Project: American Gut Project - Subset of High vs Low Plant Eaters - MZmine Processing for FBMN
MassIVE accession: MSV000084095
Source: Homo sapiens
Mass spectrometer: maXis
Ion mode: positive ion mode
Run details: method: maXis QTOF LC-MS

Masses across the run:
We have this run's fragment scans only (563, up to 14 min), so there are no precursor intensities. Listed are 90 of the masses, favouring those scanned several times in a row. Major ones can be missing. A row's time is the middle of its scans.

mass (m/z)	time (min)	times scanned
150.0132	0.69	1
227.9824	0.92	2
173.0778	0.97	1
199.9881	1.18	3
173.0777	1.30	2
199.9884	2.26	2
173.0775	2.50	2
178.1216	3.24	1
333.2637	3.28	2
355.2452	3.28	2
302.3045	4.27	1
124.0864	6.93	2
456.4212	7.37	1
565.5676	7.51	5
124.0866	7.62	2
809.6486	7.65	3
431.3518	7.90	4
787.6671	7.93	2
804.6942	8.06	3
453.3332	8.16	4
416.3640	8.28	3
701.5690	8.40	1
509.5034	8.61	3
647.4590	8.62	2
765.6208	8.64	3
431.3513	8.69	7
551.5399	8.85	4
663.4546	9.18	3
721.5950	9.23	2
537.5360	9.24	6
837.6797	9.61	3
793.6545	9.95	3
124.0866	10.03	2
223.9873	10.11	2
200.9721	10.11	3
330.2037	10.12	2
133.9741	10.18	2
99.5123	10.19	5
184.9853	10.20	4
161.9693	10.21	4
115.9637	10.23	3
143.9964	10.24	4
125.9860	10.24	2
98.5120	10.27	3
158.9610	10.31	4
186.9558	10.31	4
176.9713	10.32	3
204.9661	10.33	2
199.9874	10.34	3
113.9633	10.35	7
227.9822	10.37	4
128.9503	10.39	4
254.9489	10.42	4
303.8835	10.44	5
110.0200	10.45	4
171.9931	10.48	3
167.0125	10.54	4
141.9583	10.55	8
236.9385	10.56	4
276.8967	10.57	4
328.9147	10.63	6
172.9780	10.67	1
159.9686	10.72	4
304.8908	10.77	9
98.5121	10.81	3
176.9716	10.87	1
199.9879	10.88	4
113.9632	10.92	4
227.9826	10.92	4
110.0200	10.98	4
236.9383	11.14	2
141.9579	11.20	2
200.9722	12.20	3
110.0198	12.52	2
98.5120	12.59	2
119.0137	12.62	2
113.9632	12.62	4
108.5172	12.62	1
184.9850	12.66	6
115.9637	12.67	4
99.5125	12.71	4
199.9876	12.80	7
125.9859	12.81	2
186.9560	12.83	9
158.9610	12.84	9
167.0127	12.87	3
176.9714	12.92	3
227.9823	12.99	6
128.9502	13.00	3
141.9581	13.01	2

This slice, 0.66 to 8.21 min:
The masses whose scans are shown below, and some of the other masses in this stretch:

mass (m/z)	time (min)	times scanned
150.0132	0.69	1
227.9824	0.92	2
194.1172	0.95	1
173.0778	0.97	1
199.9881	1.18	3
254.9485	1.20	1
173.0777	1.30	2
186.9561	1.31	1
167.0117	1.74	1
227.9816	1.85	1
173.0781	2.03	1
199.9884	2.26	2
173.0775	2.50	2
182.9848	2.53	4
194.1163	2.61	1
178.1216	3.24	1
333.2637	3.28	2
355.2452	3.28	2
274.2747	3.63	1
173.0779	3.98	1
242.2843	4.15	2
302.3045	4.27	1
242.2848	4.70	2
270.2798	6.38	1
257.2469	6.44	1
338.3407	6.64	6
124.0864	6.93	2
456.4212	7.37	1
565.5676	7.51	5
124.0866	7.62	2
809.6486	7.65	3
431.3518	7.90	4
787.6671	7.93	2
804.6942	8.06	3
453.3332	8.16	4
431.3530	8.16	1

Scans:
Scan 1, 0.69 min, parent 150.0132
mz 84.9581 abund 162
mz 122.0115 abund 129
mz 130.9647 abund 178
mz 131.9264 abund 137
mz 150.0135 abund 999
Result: Reads as inorganic or metal-containing ion. Estimated probability 0.65.

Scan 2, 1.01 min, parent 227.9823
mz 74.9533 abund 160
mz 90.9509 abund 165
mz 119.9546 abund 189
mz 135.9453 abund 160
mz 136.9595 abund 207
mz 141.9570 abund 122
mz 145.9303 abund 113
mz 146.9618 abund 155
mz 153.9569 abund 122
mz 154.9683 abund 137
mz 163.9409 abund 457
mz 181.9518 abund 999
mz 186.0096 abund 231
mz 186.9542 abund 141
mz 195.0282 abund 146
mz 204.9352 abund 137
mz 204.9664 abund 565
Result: Reads as inorganic or metal-containing ion. Estimated probability 0.80.

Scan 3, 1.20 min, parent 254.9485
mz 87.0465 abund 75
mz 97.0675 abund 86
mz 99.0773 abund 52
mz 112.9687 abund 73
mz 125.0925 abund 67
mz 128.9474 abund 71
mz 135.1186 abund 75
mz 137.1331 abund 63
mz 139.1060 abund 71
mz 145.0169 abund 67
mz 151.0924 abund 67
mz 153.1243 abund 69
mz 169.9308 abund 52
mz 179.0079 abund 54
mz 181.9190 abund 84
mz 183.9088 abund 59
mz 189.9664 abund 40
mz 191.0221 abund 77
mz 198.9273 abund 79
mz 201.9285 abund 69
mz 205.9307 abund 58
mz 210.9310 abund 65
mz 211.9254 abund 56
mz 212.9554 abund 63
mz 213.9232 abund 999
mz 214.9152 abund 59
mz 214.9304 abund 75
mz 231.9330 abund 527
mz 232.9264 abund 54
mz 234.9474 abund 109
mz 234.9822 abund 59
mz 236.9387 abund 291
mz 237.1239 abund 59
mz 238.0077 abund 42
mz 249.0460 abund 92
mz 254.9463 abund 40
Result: Reads as inorganic or metal-containing ion. Estimated probability 0.65.

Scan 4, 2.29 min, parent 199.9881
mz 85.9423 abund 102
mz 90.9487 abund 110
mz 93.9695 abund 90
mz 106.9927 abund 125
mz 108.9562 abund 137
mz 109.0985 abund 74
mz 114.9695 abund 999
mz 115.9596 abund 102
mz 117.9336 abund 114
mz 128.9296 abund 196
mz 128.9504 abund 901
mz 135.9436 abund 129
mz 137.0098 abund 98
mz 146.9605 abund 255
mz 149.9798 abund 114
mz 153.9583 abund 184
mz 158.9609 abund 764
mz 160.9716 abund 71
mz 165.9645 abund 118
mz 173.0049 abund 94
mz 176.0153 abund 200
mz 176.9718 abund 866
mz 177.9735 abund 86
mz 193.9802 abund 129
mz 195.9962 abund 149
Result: Reads as inorganic or metal-containing ion. Estimated probability 0.80.

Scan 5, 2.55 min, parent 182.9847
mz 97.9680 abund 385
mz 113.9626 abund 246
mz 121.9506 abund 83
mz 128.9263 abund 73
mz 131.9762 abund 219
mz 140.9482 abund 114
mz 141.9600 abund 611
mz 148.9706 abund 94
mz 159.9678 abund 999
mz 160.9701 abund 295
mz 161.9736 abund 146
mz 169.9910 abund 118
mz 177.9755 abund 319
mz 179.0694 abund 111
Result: Reads as inorganic or metal-containing ion. Estimated probability 0.80.

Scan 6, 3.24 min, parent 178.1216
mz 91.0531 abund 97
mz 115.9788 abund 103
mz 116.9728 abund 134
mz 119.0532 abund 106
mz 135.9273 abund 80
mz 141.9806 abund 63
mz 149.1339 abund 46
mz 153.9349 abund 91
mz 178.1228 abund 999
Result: Composition C11H16NO+; not identified further. May be an in-source fragment.

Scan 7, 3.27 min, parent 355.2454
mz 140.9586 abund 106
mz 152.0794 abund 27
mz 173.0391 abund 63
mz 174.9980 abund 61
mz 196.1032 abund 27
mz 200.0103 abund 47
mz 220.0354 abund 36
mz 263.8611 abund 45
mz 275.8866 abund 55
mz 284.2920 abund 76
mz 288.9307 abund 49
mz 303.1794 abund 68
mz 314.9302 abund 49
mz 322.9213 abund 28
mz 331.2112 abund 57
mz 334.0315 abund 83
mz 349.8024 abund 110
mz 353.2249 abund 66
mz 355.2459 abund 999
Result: Tentative composition C18H36NaO5+. This ion alone may not settle the call.

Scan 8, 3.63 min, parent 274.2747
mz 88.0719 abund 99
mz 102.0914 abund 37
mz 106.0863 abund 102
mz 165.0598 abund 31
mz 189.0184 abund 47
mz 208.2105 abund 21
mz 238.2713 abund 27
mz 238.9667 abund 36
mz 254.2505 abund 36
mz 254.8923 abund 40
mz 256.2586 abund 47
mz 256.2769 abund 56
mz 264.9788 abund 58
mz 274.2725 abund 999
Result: [M+H]+ of C16H35NO2; a weak lead is Lauryldiethanolamine, CCCCCCCCCCCCN(CCO)CCO or something close to it.

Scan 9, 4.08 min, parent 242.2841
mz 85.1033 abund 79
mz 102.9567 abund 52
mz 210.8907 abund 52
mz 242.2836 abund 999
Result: Composition C16H36N+; not identified further.

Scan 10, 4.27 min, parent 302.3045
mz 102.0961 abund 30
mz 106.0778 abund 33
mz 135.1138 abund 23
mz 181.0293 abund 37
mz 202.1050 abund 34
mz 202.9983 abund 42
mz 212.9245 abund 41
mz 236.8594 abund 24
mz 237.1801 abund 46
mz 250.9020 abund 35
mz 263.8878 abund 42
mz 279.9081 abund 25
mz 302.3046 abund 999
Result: Tentative composition C18H40NO2+.

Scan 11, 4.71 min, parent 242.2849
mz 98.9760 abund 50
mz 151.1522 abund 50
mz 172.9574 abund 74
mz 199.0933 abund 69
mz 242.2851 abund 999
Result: Tentative composition C16H36N+.

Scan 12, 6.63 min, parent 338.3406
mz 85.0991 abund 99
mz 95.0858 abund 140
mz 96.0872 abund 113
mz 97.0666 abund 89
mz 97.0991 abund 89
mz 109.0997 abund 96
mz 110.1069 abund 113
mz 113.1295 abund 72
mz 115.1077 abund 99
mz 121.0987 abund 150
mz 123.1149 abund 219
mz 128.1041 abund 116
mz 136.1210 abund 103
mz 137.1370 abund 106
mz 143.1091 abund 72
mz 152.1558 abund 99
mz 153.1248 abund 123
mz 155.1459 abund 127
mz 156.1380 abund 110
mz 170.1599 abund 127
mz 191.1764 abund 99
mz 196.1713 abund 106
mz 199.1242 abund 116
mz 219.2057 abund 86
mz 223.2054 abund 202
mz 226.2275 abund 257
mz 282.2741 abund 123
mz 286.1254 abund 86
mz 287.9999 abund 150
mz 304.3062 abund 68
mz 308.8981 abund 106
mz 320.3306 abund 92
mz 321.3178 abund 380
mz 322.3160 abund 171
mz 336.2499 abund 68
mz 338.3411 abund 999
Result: Tentative composition C22H44NO+.

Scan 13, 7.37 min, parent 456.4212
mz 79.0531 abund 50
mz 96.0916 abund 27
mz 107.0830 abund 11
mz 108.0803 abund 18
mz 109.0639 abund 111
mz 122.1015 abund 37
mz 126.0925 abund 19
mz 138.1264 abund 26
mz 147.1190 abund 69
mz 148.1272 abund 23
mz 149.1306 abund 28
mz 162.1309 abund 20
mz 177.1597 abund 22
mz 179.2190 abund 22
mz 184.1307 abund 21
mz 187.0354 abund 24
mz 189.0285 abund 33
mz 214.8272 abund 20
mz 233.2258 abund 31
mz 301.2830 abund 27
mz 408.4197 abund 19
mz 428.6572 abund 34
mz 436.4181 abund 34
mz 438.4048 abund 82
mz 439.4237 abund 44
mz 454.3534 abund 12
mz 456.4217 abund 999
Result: Unknown.

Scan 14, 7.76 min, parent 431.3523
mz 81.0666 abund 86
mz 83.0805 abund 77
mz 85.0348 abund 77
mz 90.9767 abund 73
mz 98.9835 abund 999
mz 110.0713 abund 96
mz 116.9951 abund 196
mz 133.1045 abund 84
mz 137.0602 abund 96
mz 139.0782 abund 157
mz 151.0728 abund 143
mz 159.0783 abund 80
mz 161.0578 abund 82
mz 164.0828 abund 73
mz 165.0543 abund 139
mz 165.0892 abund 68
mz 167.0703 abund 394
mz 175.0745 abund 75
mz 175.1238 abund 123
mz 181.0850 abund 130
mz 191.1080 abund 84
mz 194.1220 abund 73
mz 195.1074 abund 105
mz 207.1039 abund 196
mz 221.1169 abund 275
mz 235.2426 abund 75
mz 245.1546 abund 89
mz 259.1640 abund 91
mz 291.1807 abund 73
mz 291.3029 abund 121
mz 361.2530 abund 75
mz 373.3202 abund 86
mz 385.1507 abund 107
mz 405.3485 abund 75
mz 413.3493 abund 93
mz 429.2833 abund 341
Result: Tentative composition C28H47O3+. Some main peaks are unassigned, so the spectrum may be mixed.

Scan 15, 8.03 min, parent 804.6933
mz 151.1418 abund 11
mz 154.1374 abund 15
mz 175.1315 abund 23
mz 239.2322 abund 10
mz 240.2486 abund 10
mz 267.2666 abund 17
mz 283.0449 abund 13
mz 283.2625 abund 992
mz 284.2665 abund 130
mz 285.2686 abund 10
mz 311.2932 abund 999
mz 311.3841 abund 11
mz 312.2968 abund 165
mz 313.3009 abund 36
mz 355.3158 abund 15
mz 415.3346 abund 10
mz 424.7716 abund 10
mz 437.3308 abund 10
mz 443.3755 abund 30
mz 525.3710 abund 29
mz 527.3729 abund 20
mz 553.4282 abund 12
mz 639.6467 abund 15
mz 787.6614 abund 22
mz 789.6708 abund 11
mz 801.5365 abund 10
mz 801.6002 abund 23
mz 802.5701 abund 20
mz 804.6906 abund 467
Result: [M+NH4]+ of C46H90O9; a weak lead is CCCCCCCCCCCCCCCCCC(=O)OCCOCCOCCOCCOCCOCCOC(=O)CCCCCCCCCCCCCCC or something close to it. Estimated probability 0.52.
Fragment ions:
- m/z 283.2625 C18H35O2+
- m/z 311.2932 C20H39O2+
- m/z 804.6906 C46H94NO9+ (precursor)
Chance of each structure for C46H90O9 [M+NH4]+:
- CCCCCCCCCCCCCCCCCC(=O)OCCOCCOCCOCCOCCOCCOC(=O)CCCCCCCCCCCCCCC: 0.43
- not listed: 0.57

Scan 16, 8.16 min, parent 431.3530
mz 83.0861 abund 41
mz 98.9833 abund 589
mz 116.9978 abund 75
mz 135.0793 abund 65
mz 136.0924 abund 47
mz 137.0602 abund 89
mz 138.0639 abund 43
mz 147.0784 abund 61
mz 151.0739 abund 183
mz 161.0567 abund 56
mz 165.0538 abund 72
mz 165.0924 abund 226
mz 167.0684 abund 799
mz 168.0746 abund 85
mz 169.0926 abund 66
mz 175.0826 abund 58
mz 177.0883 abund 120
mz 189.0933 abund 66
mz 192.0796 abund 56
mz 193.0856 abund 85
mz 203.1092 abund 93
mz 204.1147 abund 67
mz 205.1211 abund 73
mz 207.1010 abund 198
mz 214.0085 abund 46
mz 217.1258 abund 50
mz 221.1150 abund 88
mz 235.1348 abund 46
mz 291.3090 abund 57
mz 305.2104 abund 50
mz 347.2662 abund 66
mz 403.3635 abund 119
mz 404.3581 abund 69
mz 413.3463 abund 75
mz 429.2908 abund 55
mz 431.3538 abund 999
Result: Unassigned.

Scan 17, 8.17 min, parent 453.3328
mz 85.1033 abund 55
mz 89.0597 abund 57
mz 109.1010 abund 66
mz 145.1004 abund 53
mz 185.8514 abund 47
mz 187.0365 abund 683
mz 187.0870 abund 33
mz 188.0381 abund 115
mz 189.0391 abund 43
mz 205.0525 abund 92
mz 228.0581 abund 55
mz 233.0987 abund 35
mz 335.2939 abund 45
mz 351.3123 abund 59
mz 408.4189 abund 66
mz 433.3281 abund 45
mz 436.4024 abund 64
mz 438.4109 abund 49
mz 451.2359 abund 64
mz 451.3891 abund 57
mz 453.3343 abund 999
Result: Unknown.

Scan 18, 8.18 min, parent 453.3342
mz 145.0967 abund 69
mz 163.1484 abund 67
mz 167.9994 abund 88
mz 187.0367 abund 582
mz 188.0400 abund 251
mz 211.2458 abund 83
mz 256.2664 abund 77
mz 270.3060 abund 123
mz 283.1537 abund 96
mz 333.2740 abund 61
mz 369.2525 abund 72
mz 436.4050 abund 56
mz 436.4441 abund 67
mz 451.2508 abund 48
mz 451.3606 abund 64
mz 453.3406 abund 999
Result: No annotation.

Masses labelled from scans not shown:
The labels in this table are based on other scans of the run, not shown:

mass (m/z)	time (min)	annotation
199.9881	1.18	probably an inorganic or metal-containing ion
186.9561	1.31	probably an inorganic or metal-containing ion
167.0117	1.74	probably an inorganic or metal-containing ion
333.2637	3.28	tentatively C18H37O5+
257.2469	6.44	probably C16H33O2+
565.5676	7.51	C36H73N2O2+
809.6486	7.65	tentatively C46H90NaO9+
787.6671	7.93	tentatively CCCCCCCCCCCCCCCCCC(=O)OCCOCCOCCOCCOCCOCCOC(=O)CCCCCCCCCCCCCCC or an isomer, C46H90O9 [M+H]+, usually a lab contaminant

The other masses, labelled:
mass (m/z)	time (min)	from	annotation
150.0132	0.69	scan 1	probably an inorganic or metal-containing ion
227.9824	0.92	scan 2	probably an inorganic or metal-containing ion
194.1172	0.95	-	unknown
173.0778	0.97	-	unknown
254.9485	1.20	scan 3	probably an inorganic or metal-containing ion
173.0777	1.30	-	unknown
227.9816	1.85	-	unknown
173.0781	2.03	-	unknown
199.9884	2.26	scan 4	probably an inorganic or metal-containing ion
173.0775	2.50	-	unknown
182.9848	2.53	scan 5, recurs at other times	probably an inorganic or metal-containing ion (perhaps background, or a peak's tail)
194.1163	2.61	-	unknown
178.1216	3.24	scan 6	probably C11H16NO+
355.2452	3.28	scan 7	tentatively C18H36NaO5+
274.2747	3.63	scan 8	tentatively Lauryldiethanolamine or an isomer, C16H35NO2 [M+H]+, usually a lab contaminant
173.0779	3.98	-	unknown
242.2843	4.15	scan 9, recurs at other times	probably C16H36N+ (perhaps background, or a peak's tail)
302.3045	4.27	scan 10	tentatively C18H40NO2+
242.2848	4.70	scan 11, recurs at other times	tentatively C16H36N+ (perhaps background, or a peak's tail)
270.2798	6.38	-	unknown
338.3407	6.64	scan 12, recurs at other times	tentatively C22H44NO+ (perhaps background, or a peak's tail)
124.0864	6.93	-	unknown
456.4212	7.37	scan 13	unknown
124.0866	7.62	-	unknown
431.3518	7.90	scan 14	tentatively C28H47O3+ (the spectrum may be mixed)
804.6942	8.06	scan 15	tentatively CCCCCCCCCCCCCCCCCC(=O)OCCOCCOCCOCCOCCOCCOC(=O)CCCCCCCCCCCCCCC or an isomer, C46H90O9 [M+NH4]+, usually a lab contaminant
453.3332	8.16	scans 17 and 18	unknown
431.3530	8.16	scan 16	unknown